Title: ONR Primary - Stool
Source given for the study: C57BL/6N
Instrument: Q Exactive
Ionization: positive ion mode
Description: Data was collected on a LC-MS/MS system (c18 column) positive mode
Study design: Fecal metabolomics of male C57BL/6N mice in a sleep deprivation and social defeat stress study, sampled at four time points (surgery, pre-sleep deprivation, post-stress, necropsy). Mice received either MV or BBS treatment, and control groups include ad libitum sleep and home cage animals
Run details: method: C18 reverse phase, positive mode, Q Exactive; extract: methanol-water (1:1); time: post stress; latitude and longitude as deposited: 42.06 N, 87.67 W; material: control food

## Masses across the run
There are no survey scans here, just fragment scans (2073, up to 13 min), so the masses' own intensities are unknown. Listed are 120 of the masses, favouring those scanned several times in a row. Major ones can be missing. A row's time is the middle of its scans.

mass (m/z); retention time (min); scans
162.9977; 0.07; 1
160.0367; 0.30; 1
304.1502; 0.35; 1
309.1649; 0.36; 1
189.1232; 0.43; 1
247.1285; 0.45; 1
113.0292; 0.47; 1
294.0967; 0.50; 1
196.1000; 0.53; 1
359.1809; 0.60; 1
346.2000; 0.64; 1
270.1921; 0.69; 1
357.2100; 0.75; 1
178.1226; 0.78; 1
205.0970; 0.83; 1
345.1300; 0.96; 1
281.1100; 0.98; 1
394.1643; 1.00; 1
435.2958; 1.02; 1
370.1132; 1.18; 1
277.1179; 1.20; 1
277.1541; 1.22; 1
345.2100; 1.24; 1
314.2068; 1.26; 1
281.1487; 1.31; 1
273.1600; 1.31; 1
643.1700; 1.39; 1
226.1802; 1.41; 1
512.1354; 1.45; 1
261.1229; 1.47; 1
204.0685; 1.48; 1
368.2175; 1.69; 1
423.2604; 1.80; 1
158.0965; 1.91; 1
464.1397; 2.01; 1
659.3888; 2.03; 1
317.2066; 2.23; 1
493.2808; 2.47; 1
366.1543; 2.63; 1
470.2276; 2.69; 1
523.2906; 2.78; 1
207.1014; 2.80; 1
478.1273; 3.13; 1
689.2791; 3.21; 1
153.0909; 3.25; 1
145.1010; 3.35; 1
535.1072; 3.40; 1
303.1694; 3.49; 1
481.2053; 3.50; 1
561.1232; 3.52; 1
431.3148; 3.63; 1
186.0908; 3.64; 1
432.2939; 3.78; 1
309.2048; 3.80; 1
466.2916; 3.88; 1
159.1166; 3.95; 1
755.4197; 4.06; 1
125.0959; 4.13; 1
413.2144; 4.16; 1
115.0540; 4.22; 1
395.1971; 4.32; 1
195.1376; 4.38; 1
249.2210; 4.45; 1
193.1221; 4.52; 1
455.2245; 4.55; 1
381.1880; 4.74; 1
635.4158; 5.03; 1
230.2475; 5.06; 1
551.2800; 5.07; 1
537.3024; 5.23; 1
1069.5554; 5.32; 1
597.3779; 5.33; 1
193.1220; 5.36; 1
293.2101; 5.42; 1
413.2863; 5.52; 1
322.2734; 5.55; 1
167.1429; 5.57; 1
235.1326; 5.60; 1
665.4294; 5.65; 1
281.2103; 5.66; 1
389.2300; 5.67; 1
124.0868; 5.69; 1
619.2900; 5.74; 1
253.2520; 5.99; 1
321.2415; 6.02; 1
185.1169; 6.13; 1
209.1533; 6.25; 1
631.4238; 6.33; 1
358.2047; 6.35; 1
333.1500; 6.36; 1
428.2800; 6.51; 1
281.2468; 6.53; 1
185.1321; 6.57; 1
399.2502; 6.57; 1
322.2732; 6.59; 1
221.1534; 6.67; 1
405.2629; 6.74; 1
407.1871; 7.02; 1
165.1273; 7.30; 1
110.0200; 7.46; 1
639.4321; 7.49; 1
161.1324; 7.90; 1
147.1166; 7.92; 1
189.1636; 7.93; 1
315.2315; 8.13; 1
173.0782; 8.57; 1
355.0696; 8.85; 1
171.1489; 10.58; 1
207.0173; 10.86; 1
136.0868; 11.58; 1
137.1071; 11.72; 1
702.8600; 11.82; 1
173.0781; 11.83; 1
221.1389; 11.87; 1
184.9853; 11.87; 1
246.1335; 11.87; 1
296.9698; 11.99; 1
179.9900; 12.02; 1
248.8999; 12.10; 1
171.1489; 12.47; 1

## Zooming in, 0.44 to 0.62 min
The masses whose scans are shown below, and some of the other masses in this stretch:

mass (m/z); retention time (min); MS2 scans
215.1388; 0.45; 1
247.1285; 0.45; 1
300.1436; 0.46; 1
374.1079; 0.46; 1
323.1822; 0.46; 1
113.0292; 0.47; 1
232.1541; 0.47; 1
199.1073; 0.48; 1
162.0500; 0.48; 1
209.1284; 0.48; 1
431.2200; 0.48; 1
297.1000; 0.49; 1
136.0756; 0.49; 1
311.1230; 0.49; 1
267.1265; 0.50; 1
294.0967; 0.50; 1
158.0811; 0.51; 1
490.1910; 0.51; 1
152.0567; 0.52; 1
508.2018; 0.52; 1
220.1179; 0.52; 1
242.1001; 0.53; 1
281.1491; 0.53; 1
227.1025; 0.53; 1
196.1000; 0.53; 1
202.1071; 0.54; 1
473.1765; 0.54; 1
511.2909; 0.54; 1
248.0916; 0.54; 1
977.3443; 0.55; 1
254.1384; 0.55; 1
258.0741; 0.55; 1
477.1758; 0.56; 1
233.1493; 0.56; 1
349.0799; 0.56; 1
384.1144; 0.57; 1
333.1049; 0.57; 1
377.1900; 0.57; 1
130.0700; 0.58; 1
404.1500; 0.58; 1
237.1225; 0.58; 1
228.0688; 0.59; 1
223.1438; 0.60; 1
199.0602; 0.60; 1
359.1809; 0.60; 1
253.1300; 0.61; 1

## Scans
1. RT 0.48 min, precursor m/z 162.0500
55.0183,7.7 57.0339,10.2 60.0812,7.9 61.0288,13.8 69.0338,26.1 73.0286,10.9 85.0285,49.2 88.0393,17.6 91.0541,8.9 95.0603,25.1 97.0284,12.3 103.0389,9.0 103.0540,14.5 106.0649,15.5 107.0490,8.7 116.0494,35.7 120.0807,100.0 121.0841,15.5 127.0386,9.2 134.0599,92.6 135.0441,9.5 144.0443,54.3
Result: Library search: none. Formula: undetermined. Small ions: 103.0540 C8H7+, 95.0603 C5H7N2+, 91.0541 C7H7+, 88.0393 C3H6NO2+, 61.0288 C2H5O2+.

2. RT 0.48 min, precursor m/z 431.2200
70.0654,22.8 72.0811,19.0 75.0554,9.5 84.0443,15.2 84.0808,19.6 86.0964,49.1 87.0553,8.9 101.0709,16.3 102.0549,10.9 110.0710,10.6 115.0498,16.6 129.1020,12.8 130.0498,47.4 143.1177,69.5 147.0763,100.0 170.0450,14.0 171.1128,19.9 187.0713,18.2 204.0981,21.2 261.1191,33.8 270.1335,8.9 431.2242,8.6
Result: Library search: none. Formula: undetermined. Small ions: 171.1128 C8H15N2O2+, 147.0763 C5H11N2O3+, 143.1177 C7H15N2O+, 130.0498 C5H8NO3+, 129.1020 C6H13N2O+, 115.0498 C4H7N2O2+, 110.0710 C5H8N3+, 102.0549 C4H8NO2+, 101.0709 C4H9N2O+, 87.0553 C3H7N2O+, 86.0964 C5H12N+, 84.0808 C5H10N+, 84.0443 C4H6NO+, 75.0554 C2H7N2O+, 72.0811 C4H10N+, 70.0654 C4H8N+. Often a marker: 86.0964 (leucine or isoleucine immonium), 84.0808 (lysine or pipecolate immonium), 84.0443 (glutamate or glutamine fragment); isomers are possible.

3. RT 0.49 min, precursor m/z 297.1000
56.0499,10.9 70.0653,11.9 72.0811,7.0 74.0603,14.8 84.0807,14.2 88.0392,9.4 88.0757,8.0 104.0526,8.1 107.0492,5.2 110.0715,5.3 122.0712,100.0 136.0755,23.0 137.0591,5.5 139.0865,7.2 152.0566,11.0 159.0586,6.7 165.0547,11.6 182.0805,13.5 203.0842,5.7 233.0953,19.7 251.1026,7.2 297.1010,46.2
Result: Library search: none. Formula candidates: C12H17N4O3S+ 0.37. Small ions: 139.0865 C7H11N2O+, 136.0755 C8H10NO+, 122.0712 C6H8N3+, 110.0715 C5H8N3+, 107.0492 C7H7O+, 88.0757 C4H10NO+, 88.0392 C3H6NO2+, 84.0807 C5H10N+, 74.0603 C3H8NO+, 72.0811 C4H10N+, 70.0653 C4H8N+, 56.0499 C3H6N+. Often a marker: 136.0755 (tyrosine immonium); isomers are possible.

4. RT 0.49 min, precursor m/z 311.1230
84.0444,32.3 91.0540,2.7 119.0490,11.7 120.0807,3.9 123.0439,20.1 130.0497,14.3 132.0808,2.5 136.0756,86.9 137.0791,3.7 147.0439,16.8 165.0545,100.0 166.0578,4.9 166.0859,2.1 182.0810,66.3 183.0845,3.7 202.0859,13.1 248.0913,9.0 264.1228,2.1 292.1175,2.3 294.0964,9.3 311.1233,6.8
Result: C14H18N2O6, seen as [M+H]+. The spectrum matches Glutamyltyrosine, NC(CCC(O)=NC(Cc1ccc(O)cc1)C(=O)O)C(=O)O (MSI level 2). Belongs to Organic acids and derivatives > Carboxylic acids and derivatives.
Fragment ions:
311.1233 = precursor
294.0964 = C14H16NO6+ loss of NH3
248.0913 = C13H14NO4+ loss of CH5NO2
202.0859 = C12H12NO2+ loss of C2H7NO4
182.0810 = C9H12NO3+ loss of C5H7NO3
165.0545 = C9H9O3+ from *C(Cc1ccc(O)cc1)C(=O)O
147.0439 = C9H7O2+ loss of C5H12N2O4
136.0756 = C8H10NO+ tyrosine immonium
130.0497 = C5H8NO3+ loss of C9H11NO3
123.0439 = C7H7O2+ loss of C7H12N2O4
119.0490 = C8H7O+ loss of C6H12N2O5
84.0444 = C4H6NO+

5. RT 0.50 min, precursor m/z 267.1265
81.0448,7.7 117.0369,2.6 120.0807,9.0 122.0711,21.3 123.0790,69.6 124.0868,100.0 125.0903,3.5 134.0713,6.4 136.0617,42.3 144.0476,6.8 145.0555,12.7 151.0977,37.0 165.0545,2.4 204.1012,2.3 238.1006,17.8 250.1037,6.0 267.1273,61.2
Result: Ion formula probably C12H19N4OS+. Confidence 0.83.
Fragment ions:
267.1273 = precursor
238.1006 = C11H16N3OS+ loss of CH3N
151.0977 = C7H11N4+ loss of C5H8OS
144.0476 = C6H10NOS+ loss of C6H9N3
134.0713 = C7H8N3+ loss of C5H11NOS
124.0868 = C6H10N3+ loss of C6H9NOS
123.0790 = C6H9N3+•
122.0711 = C6H8N3+ loss of C6H11NOS
120.0807 = C8H10N+ loss of C4H9N3OS
81.0448 = C4H5N2+ loss of C8H14N2OS

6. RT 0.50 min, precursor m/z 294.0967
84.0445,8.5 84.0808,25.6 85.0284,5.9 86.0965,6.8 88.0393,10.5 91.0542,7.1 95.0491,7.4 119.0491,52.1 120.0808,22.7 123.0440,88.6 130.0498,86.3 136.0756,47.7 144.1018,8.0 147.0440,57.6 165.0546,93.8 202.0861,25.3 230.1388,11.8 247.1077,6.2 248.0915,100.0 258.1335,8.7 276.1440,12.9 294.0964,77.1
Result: Appears at about the same time as scan 4, and together they fit one molecule, C14H18N2O6, as [M+H]+ there and [M+H-NH3]+ here. So this ion is probably C14H16NO6+.
Fragment ions:
294.0964 = precursor
248.0915 = C13H14NO4+ loss of CH2O2
202.0861 = C12H12NO2+ loss of C2H4O4
165.0546 = C9H9O3+ loss of C5H7NO3
147.0440 = C9H7O2+ loss of C5H9NO4
136.0756 = C8H10NO+ loss of C6H6O5
130.0498 = C5H8NO3+ loss of C9H8O3
123.0440 = C7H7O2+ loss of C7H9NO4
120.0808 = C8H10N+ loss of C6H6O6
119.0491 = C8H7O+ loss of C6H9NO5
95.0491 = C6H7O+ loss of C8H9NO5
91.0542 = C7H7+
88.0393 = C3H6NO2+
85.0284 = C4H5O2+
84.0808 = C5H10N+
84.0445 = C4H6NO+

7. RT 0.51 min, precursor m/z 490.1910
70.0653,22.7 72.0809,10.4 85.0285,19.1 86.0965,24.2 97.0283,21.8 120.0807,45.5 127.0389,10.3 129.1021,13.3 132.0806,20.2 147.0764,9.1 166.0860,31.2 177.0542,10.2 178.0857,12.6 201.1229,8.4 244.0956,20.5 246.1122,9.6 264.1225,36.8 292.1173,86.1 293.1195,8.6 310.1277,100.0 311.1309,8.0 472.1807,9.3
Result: The ion is C21H32NO12+. Confidence 1.00.
Fragment ions:
472.1807 = C21H30NO11+ loss of H2O
310.1277 = C15H20NO6+ loss of C6H12O6
292.1173 = C15H18NO5+ loss of C6H14O7
264.1225 = C14H18NO4+
246.1122 = C14H16NO3+
244.0956 = C14H14NO3+
178.0857 = C10H12NO2+
177.0542 = C10H9O3+
166.0860 = C9H12NO2+
132.0806 = C9H10N+
127.0389 = C6H7O3+
120.0807 = C8H10N+
97.0283 = C5H5O2+
86.0965 = C5H12N+
85.0285 = C4H5O2+
72.0809 = C4H10N+
70.0653 = C4H8N+

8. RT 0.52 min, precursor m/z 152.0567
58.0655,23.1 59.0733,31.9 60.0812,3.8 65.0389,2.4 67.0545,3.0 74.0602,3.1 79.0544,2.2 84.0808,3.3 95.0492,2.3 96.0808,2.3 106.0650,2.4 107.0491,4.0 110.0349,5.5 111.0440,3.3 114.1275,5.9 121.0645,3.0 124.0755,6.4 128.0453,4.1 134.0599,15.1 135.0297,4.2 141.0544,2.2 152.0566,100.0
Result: The ion is C5H6N5O+.

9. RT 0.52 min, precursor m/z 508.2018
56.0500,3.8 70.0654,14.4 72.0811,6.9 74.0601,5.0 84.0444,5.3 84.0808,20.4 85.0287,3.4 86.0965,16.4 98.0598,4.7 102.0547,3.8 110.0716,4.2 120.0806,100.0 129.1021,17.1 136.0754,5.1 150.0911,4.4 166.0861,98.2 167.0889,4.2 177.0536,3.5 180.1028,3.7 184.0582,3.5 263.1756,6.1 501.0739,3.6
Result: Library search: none. Formula: undetermined. Small ions: 136.0754 C8H10NO+, 129.1021 C6H13N2O+, 120.0806 C8H10N+, 86.0965 C5H12N+, 84.0808 C5H10N+, 84.0444 C4H6NO+, 74.0601 C3H8NO+, 72.0811 C4H10N+, 70.0654 C4H8N+. Often a marker: 120.0806 (phenylalanine immonium), 86.0965 (leucine or isoleucine immonium), 84.0808 (lysine or pipecolate immonium); isomers are possible.

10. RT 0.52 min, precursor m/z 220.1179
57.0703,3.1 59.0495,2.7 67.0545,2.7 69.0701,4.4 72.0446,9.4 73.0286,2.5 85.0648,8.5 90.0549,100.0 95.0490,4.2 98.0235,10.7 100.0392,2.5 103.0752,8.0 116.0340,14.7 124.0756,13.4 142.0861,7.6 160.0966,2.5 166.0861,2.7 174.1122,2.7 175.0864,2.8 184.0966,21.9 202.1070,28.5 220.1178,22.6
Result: Neutral formula C9H17NO5 ([M+H]+); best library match pantothenic acid, SMILES CC(C)(CO)C(O)C(=O)NCCC(=O)O. A positional isomer or stereoisomer could give the same spectrum. Compound class: Organic oxygen compounds > Organooxygen compounds.
Fragment ions:
220.1178 = precursor
202.1070 = C9H16NO4+ loss of H2O
184.0966 = C9H14NO3+ loss of 2 H2O
174.1122 = C8H16NO3+ loss of CH2O2
166.0861 = C9H12NO2+ loss of 3 H2O
160.0966 = C7H14NO3+ from *CNC(=O)C(O)C(C)(C)CO
142.0861 = C7H12NO2+ loss of C2H6O3
124.0756 = C7H10NO+
116.0340 = C4H6NO3+ from *C(=O)NCCC(=O)O
103.0752 = C5H11O2+ from *C(O)C(C)(C)CO
100.0392 = C4H6NO2+ loss of C5H12O3
98.0235 = C4H4NO2+
95.0490 = C6H7O+
90.0549 = C3H8NO2+ loss of C6H10O3
85.0648 = C5H9O+ loss of C4H9NO4
73.0286 = C3H5O2+ loss of C6H13NO3
72.0446 = C3H6NO+ loss of C6H12O4
69.0701 = C5H9+ loss of C4H9NO5
67.0545 = C5H7+ loss of C4H11NO5
59.0495 = C3H7O+ loss of C6H11NO4
57.0703 = C4H9+ loss of C5H9NO5

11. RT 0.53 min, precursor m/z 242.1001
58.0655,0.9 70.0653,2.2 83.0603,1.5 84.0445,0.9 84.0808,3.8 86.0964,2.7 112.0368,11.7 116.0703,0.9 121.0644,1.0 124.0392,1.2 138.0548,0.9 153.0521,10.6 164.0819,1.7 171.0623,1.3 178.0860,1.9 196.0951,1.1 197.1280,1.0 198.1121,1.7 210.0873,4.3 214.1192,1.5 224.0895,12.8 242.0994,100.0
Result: Comes out with scan 10, and together they fit one molecule, C9H17NO5, as [M+H]+ there and [M+Na]+ here. [M+Na]+ of C9H17NO5; best candidate, uncertain: pantothenic acid, CC(C)(CO)C(O)C(=O)NCCC(=O)O. Confidence 0.58.
Chance of each structure for C9H17NO5 [M+Na]+:
0.58 pantothenic acid, CC(C)(CO)C(O)C(=O)NCCC(=O)O
0.05 2-[(2,4-dihydroxy-3,3-dimethylbutanoyl)amino]propanoic acid, CC(NC(=O)C(O)C(C)(C)CO)C(=O)O
0.37 other
Fragment ions:
242.0994 = precursor
224.0895 = C9H15NNaO4+ loss of H2O
196.0951 = C8H15NNaO3+ loss of CH2O2
171.0623 = C6H12NaO4+ loss of C3H5NO
153.0521 = C6H10NaO3+ loss of C3H7NO2
138.0548 = C7H8NO2+
124.0392 = C6H6NO2+
121.0644 = C8H9O+
116.0703 = C5H10NO2+ loss of C4H7NaO3
112.0368 = C3H7NNaO2+ loss of C6H10O3
86.0964 = C5H12N+ loss of C4H5NaO5
84.0808 = C5H10N+ loss of C4H7NaO5
84.0445 = C4H6NO+ loss of C5H11NaO4
70.0653 = C4H8N+ loss of C5H9NaO5
58.0655 = C3H8N+ loss of C6H9NaO5

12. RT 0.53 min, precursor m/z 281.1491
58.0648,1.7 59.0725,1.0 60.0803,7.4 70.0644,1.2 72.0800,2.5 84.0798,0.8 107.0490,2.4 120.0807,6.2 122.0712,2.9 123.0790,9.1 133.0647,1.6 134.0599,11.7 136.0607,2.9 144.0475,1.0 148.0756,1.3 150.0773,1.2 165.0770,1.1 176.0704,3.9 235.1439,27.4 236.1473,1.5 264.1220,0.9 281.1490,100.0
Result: Ion formula probably C14H21N2O4+. Confidence 0.78. Likely class: Carboxylic acids and derivatives.
Chance of each structure for C14H21N2O4 [M]+:
0.19 C[N+](C)(C)CC(=O)NC(Cc1ccc(O)cc1)C(=O)O
0.81 other
Fragment ions:
281.1490 = precursor
235.1439 = C13H19N2O2+ loss of CH2O2
176.0704 = C10H10NO2+ loss of C4H11NO2
148.0756 = C9H10NO+ loss of C5H11NO3
136.0607 = C4H10NO4+ loss of C10H11N
134.0599 = C8H8NO+ loss of C6H13NO3
133.0647 = C9H9O+ loss of C5H12N2O3
120.0807 = C8H10N+ loss of C6H11NO4
107.0490 = C7H7O+ loss of C7H14N2O3
72.0800 = C4H10N+
70.0644 = C4H8N+
60.0803 = C3H10N+
58.0648 = C3H8N+

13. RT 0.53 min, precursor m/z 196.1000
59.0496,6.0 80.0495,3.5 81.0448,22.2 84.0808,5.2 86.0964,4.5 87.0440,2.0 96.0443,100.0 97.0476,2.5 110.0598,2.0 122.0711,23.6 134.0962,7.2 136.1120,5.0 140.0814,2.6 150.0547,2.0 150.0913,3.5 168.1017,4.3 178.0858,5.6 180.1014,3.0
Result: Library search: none. Formula candidates: C7H18NO3S+ 0.18. Small ions: 59.0496 C3H7O+.

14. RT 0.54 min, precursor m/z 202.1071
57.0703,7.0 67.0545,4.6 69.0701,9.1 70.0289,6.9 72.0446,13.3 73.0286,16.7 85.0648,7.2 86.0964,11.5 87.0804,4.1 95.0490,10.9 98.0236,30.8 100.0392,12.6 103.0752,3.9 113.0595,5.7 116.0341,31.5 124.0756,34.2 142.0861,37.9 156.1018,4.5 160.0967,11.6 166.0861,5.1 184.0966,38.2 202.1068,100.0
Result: Elutes with scan 10, and the two masses fit one molecule, C9H17NO5, as [M+H]+ there and [M+H-H2O]+ here. That would make the ion C9H16NO4+.
Fragment ions:
202.1068 = precursor
184.0966 = C9H14NO3+ loss of H2O
166.0861 = C9H12NO2+ loss of 2 H2O
160.0967 = C7H14NO3+ loss of C2H2O
156.1018 = C8H14NO2+ loss of CH2O2
142.0861 = C7H12NO2+ loss of C2H4O2
124.0756 = C7H10NO+ loss of C2H6O3
116.0341 = C4H6NO3+ loss of C5H10O
113.0595 = C6H9O2+ loss of C3H7NO2
103.0752 = C5H11O2+ loss of C4H5NO2
100.0392 = C4H6NO2+ loss of C5H10O2
98.0236 = C4H4NO2+ loss of C5H12O2
95.0490 = C6H7O+ loss of C3H9NO3
87.0804 = C5H11O+ loss of C4H5NO3
86.0964 = C5H12N+ loss of C4H4O4
85.0648 = C5H9O+ loss of C4H7NO3
73.0286 = C3H5O2+ loss of C6H11NO2
72.0446 = C3H6NO+ loss of C6H10O3
70.0289 = C3H4NO+ loss of C6H12O3
69.0701 = C5H9+ loss of C4H7NO4
67.0545 = C5H7+ loss of C4H9NO4
57.0703 = C4H9+ loss of C5H7NO4

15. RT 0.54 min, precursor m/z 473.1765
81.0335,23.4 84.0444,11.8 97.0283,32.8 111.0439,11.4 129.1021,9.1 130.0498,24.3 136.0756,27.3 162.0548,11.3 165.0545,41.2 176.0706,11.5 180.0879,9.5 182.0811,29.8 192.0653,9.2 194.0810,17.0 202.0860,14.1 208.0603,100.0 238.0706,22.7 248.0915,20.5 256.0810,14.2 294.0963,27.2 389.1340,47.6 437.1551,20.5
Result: Ion C20H29N2O11+, likely [M+H]+ of C20H28N2O11; structure open. Confidence 0.99. Likely class: Carboxylic acids and derivatives.
Chance of each structure for C20H28N2O11 [M+H]+:
0.12 O=C(CCC(NCC(=O)C(O)C(O)C(O)CO)C(=O)O)NC(Cc1ccc(O)cc1)C(=O)O (in silico)
0.88 other
Fragment ions:
437.1551 = C20H25N2O9+ loss of 2 H2O
389.1340 = C19H21N2O7+
294.0963 = C14H16NO6+ loss of C6H13NO5
256.0810 = C11H14NO6+
248.0915 = C13H14NO4+
238.0706 = C11H12NO5+
208.0603 = C10H10NO4+
202.0860 = C12H12NO2+
194.0810 = C10H12NO3+
192.0653 = C10H10NO3+
182.0811 = C9H12NO3+
176.0706 = C10H10NO2+
165.0545 = C9H9O3+
162.0548 = C9H8NO2+
136.0756 = C8H10NO+
130.0498 = C5H8NO3+
129.1021 = C6H13N2O+
111.0439 = C6H7O2+
97.0283 = C5H5O2+
84.0444 = C4H6NO+
81.0335 = C5H5O+

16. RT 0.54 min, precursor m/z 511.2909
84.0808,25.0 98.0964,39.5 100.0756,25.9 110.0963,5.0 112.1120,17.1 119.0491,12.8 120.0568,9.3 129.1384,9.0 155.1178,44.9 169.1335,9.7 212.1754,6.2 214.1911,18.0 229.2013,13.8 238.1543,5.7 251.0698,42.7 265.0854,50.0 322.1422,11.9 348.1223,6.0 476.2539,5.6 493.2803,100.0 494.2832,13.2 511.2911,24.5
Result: Ion C28H39N4O5+, likely [M+H]+ of C28H38N4O5; structure open. Confidence 0.95.
Fragment ions:
511.2911 = precursor
493.2803 = C28H37N4O4+ loss of H2O
476.2539 = C28H34N3O4+ loss of H2O + NH3
265.0854 = C17H13O3+
251.0698 = C16H11O3+
238.1543 = C12H20N3O2+
229.2013 = C11H25N4O+
214.1911 = C11H24N3O+
212.1754 = C11H22N3O+
169.1335 = C9H17N2O+
155.1178 = C8H15N2O+
129.1384 = C7H17N2+
119.0491 = C8H7O+
112.1120 = C7H14N+
110.0963 = C7H12N+
100.0756 = C5H10NO+
98.0964 = C6H12N+
84.0808 = C5H10N+

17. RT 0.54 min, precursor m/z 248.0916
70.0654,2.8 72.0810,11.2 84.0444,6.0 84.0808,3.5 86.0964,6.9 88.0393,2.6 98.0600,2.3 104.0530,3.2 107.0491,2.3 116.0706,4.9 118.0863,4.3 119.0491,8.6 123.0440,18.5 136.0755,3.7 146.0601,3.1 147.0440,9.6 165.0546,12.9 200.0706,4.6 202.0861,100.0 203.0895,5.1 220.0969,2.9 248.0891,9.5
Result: The ion is C13H14NO4+. Confidence 0.99.
Fragment ions:
248.0891 = precursor
202.0861 = C12H12NO2+ loss of CH2O2
200.0706 = C12H10NO2+ loss of CH4O2
165.0546 = C9H9O3+ loss of C4H5NO
147.0440 = C9H7O2+ loss of C4H7NO2
123.0440 = C7H7O2+ loss of C6H7NO2
119.0491 = C8H7O+ loss of C5H7NO3
116.0706 = C5H10NO2+ loss of C8H4O2
84.0444 = C4H6NO+ loss of C9H8O3

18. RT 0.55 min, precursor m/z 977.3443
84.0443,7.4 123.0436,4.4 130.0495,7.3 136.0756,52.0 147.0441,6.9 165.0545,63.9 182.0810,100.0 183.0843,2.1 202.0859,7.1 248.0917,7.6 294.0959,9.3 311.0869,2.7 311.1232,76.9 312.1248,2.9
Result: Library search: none. Formula: undetermined. Small ions: 136.0756 C8H10NO+, 130.0495 C5H8NO3+, 84.0443 C4H6NO+. Often a marker: 136.0756 (tyrosine immonium); isomers are possible.

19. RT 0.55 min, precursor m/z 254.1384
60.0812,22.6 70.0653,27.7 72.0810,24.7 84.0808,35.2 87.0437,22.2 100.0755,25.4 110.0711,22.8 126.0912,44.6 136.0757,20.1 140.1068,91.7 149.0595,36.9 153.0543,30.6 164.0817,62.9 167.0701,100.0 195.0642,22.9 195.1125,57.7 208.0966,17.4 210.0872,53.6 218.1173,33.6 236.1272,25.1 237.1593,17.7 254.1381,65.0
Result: Ion formula probably C13H20NO4+. Confidence 0.69.
Fragment ions:
254.1381 = precursor
236.1272 = C13H18NO3+ loss of H2O
218.1173 = C13H16NO2+ loss of 2 H2O
208.0966 = C11H14NO3+ loss of C2H6O
195.0642 = C10H11O4+ loss of C3H9N
167.0701 = C9H11O3+ loss of C4H9NO
153.0543 = C8H9O3+ loss of C5H11NO
149.0595 = C9H9O2+ loss of C4H11NO2
140.1068 = C8H14NO+ loss of C5H6O3
136.0757 = C8H10NO+ loss of C5H10O3
126.0912 = C7H12NO+ loss of C6H8O3
100.0755 = C5H10NO+ loss of C8H10O3
87.0437 = C4H7O2+ loss of C9H13NO2
84.0808 = C5H10N+ loss of C8H10O4
72.0810 = C4H10N+ loss of C9H10O4
70.0653 = C4H8N+ loss of C9H12O4
60.0812 = C3H10N+ loss of C10H10O4

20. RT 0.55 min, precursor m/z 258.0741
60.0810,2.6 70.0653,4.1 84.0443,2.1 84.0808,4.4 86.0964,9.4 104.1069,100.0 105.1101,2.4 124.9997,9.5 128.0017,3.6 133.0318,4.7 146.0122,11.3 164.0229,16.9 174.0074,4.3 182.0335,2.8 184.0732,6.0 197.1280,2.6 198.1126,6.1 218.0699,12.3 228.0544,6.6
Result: Appears at about the same time as scan 10, and together they fit one molecule, C9H17NO5, as [M+H]+ there and [M+K]+ here. From this scan alone: Ion formula probably C12H13NNaO4+. Another ion of the same compound would help confirm this. Much of the strong signal is not assigned to this ion.

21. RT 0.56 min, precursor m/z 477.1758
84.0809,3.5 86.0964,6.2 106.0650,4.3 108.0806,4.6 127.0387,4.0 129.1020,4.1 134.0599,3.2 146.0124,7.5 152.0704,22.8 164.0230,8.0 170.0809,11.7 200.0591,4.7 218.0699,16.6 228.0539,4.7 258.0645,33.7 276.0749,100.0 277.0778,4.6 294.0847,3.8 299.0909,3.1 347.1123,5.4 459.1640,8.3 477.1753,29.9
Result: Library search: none. Formula: undetermined. Small ions: 170.0809 C8H12NO3+, 152.0704 C8H10NO2+, 86.0964 C5H12N+.

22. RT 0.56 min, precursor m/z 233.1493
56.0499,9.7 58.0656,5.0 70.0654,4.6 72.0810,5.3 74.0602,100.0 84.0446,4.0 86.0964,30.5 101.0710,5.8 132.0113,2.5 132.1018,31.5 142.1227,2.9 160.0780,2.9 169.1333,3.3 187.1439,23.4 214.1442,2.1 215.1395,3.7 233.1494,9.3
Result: The ion is C10H21N2O4+. Confidence 1.00. Likely class: Carboxylic acids and derivatives.
Fragment ions:
233.1494 = precursor
187.1439 = C9H19N2O2+ loss of CH2O2
132.1018 = C6H14NO2+ loss of C4H7NO2
101.0710 = C4H9N2O+ loss of C6H12O3
86.0964 = C5H12N+ loss of C5H9NO4
84.0446 = C4H6NO+ loss of C6H15NO3
74.0602 = C3H8NO+ loss of C7H13NO3
72.0810 = C4H10N+ loss of C6H11NO4
70.0654 = C4H8N+ loss of C6H13NO4
58.0656 = C3H8N+ loss of C7H13NO4
56.0499 = C3H6N+ loss of C7H15NO4

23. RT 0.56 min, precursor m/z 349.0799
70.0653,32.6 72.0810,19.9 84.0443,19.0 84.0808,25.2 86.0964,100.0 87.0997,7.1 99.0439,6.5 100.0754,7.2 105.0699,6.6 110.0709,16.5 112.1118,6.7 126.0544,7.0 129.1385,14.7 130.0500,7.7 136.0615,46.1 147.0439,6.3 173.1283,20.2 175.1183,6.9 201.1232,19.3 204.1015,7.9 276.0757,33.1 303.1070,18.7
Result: Elutes with scan 4, and together they fit one molecule, C14H18N2O6, as [M+H]+ there and [M+K]+ here. Without that clue: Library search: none. Formula: undetermined. Small ions: 173.1283 C8H17N2O2+, 136.0615 C5H6N5+, 130.0500 C5H8NO3+, 129.1385 C7H17N2+, 112.1118 C7H14N+, 110.0709 C5H8N3+, 105.0699 C8H9+, 100.0754 C5H10NO+, 99.0439 C5H7O2+, 86.0964 C5H12N+, 84.0808 C5H10N+, 84.0443 C4H6NO+, 72.0810 C4H10N+, 70.0653 C4H8N+. Often a marker: 136.0615 (protonated adenine), 110.0709 (histidine immonium), 86.0964 (leucine or isoleucine immonium); isomers are possible.

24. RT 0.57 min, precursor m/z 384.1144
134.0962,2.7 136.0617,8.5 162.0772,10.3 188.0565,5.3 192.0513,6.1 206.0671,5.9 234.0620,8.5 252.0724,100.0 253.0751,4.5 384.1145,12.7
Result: Putatively S-N6-succinyladenosine (C14H17N5O8, [M+H]+): O=C(O)CC(Nc1ncnc2c1ncn2C1OC(CO)C(O)C1O)C(=O)O. Compound class: Purine nucleosides.
Fragment ions:
384.1145 = precursor
252.0724 = C9H10N5O4+ from *n1cnc2c(NC(CC(=O)O)C(=O)O)ncnc21
234.0620 = C9H8N5O3+ loss of C5H10O5
206.0671 = C8H8N5O2+ loss of C6H10O6
192.0513 = C7H6N5O2+ loss of C7H12O6
188.0565 = C8H6N5O+ loss of C6H12O7
162.0772 = C7H8N5+
136.0617 = C5H6N5+ protonated adenine

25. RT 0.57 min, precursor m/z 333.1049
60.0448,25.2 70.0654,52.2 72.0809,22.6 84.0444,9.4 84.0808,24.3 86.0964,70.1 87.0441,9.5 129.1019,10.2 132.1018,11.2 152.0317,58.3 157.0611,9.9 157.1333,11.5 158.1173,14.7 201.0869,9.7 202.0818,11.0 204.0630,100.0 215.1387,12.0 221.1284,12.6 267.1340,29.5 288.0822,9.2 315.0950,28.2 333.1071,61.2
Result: Comes out with scan 4, and together they fit one molecule, C14H18N2O6, as [M+H]+ there and [M+Na]+ here. [M+Na]+ of C14H18N2O6; probably Glutamyltyrosine, NC(CCC(=O)NC(Cc1ccc(O)cc1)C(=O)O)C(=O)O or a near isomer. Confidence 0.77.
Chance of each structure for C14H18N2O6 [M+Na]+:
0.21 Glutamyltyrosine, NC(CCC(=O)NC(Cc1ccc(O)cc1)C(=O)O)C(=O)O
0.07 alpha-Glutamyl-Tyrosine, NC(CCC(=O)O)C(=O)NC(Cc1ccc(O)cc1)C(=O)O
0.72 other
Fragment ions:
333.1071 = precursor
315.0950 = C14H16N2NaO5+ loss of H2O
221.1284 = C12H17N2O2+ loss of C2HNaO4
204.0630 = C9H11NNaO3+ loss of C5H7NO3
201.0869 = C8H13N2O4+ loss of C6H5NaO2
158.1173 = C8H16NO2+ loss of C6H2NNaO4
157.0611 = C6H9N2O3+ loss of C8H9NaO3
152.0317 = C5H7NNaO3+ loss of C9H11NO3
132.1018 = C6H14NO2+
129.1019 = C6H13N2O+
87.0441 = C4H7O2+
86.0964 = C5H12N+
84.0808 = C5H10N+
84.0444 = C4H6NO+
72.0809 = C4H10N+
70.0654 = C4H8N+
60.0448 = C2H6NO+

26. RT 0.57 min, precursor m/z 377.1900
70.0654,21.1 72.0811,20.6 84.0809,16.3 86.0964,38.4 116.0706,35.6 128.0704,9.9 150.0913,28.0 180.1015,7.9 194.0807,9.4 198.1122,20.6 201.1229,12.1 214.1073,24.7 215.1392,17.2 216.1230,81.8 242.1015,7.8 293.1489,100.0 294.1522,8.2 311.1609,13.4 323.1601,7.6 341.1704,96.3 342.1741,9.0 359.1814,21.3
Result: Ion C16H29N2O8+, likely [M+H]+ of C16H28N2O8; structure open. Confidence 0.89. Likely class: Carboxylic acids and derivatives.
Chance of each structure for C16H28N2O8 [M+H]+:
0.09 CC(C)C(NCC(=O)C(O)C(O)C(O)CO)C(=O)N1CCCC1C(=O)O (in silico)
0.05 CC(C)C(NCC1(O)OC(CO)C(O)C1O)C(=O)N1CCCC1C(=O)O (in silico)
0.86 other
Fragment ions:
359.1814 = C16H27N2O7+ loss of H2O
341.1704 = C16H25N2O6+ loss of 2 H2O
323.1601 = C16H23N2O5+ loss of 3 H2O
311.1609 = C15H23N2O5+
293.1489 = C15H21N2O4+
242.1015 = C11H16NO5+ loss of C5H13NO3
216.1230 = C10H18NO4+ loss of C6H11NO4
215.1392 = C10H19N2O3+ loss of C6H10O5
214.1073 = C10H16NO4+ loss of C6H13NO4
201.1229 = C9H17N2O3+ loss of C7H12O5
198.1122 = C10H16NO3+ loss of C6H13NO5
194.0807 = C10H12NO3+
180.1015 = C10H14NO2+ loss of C6H15NO6
150.0913 = C9H12NO+
128.0704 = C6H10NO2+
116.0706 = C5H10NO2+
86.0964 = C5H12N+
84.0809 = C5H10N+
72.0811 = C4H10N+
70.0654 = C4H8N+

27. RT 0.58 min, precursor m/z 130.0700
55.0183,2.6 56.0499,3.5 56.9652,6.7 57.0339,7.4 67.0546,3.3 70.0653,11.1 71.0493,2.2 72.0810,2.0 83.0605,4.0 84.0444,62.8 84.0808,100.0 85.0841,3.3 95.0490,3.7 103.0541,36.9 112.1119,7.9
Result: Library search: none. Formula: undetermined. Small ions: 84.0808 C5H10N+, 70.0653 C4H8N+. Often a marker: 84.0808 (lysine or pipecolate immonium); isomers are possible.

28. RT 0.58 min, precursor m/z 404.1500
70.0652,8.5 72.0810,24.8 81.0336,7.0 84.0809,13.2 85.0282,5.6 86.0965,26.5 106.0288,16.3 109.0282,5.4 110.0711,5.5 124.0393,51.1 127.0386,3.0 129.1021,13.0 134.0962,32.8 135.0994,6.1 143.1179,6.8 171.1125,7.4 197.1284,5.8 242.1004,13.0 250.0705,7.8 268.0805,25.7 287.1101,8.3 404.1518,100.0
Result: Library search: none. Formula: undetermined. Small ions: 171.1125 C8H15N2O2+, 143.1179 C7H15N2O+, 134.0962 C9H12N+, 129.1021 C6H13N2O+, 127.0386 C6H7O3+, 124.0393 C6H6NO2+, 110.0711 C5H8N3+, 109.0282 C6H5O2+, 86.0965 C5H12N+, 85.0282 C4H5O2+, 84.0809 C5H10N+, 81.0336 C5H5O+, 72.0810 C4H10N+, 70.0652 C4H8N+. Often a marker: 86.0965 (leucine or isoleucine immonium), 84.0809 (lysine or pipecolate immonium), 70.0652 (proline immonium); isomers are possible.

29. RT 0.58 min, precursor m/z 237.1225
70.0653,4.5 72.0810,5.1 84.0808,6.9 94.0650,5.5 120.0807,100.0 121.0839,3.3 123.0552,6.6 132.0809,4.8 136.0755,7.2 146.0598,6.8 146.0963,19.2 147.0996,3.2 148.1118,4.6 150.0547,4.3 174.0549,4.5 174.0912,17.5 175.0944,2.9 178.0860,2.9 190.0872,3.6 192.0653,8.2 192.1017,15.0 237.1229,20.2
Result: The ion is C12H17N2O3+. Confidence 0.94.
Fragment ions:
237.1229 = precursor
192.1017 = C11H14NO2+ loss of CH3NO
192.0653 = C10H10NO3+ loss of C2H7N
174.0912 = C11H12NO+ loss of CH5NO2
174.0549 = C10H8NO2+
150.0547 = C8H8NO2+ loss of C4H9NO
148.1118 = C10H14N+ loss of C2H3NO3
146.0963 = C10H12N+ loss of C2H5NO3
146.0598 = C9H8NO+ loss of C3H9NO2
136.0755 = C8H10NO+ loss of C4H7NO2
132.0809 = C9H10N+ loss of C3H7NO3
123.0552 = C6H7N2O+ loss of C6H10O2
120.0807 = C8H10N+ loss of C4H7NO3
94.0650 = C6H8N+ loss of C6H9NO3
84.0808 = C5H10N+ loss of C7H7NO3
72.0810 = C4H10N+ loss of C8H7NO3
70.0653 = C4H8N+ loss of C8H9NO3

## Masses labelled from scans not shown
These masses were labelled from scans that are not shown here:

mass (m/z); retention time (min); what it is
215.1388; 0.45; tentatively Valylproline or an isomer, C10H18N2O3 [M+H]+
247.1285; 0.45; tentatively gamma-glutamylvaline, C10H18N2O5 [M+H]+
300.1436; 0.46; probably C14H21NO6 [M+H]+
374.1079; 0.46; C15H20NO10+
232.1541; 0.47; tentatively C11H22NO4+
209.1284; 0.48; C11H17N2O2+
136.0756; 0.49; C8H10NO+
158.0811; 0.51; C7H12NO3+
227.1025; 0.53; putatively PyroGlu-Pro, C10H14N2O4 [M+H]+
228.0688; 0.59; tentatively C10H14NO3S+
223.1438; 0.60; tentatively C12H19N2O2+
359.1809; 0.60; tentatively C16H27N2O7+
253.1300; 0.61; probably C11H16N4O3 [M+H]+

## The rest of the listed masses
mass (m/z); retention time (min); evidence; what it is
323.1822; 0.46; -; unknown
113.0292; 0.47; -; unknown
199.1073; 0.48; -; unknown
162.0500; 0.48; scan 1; unknown
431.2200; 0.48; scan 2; unknown
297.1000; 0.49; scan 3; unknown
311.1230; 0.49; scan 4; putatively Glutamyltyrosine, C14H18N2O6 [M+H]+
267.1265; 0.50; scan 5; tentatively C12H19N4OS+
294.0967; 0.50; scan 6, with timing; probably [M+H-NH3]+ of the molecule that gives 311.1230 (putatively Glutamyltyrosine)
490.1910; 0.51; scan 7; C21H32NO12+
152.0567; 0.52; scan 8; probably C5H6N5O+
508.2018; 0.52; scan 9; unknown
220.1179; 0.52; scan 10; putatively pantothenic acid, C9H17NO5 [M+H]+
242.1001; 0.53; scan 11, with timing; probably [M+Na]+ of the molecule that gives 220.1179 (putatively pantothenic acid)
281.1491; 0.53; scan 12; tentatively C14H21N2O4+
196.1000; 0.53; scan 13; unknown
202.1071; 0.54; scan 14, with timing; probably [M+H-H2O]+ of the molecule that gives 220.1179 (putatively pantothenic acid)
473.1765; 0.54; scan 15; probably C20H28N2O11 [M+H]+
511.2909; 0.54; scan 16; probably C28H38N4O5 [M+H]+
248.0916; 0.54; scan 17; C13H14NO4+
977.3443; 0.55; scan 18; unknown
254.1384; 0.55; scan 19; tentatively C13H20NO4+
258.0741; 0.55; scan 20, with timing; tentatively C12H13NNaO4+ (the spectrum may be mixed), though it may just be [M+K]+ of the molecule that gives 220.1179 (putatively pantothenic acid)
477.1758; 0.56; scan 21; unknown
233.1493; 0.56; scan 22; C10H21N2O4+
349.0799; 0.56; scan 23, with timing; probably [M+K]+ of the molecule that gives 311.1230 (putatively Glutamyltyrosine)
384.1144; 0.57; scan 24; putatively S-N6-succinyladenosine, C14H17N5O8 [M+H]+
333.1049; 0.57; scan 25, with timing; probably [M+Na]+ of the molecule that gives 311.1230 (putatively Glutamyltyrosine)
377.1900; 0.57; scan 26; probably C16H28N2O8 [M+H]+
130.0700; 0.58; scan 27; unknown
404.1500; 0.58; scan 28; unknown
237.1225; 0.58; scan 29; C12H17N2O3+
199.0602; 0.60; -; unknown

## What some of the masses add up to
- At 0.49 min, 4 masses probably come from one molecule, putatively Glutamyltyrosine (C14H18N2O6): 311.1230 [M+H]+, 333.1049 [M+Na]+, 349.0799 [M+K]+ and 294.0967 [M+H-NH3]+.
- At 0.52 min, 3 masses probably come from one molecule, putatively pantothenic acid (C9H17NO5): 220.1179 [M+H]+, 242.1001 [M+Na]+ and 202.1071 [M+H-H2O]+.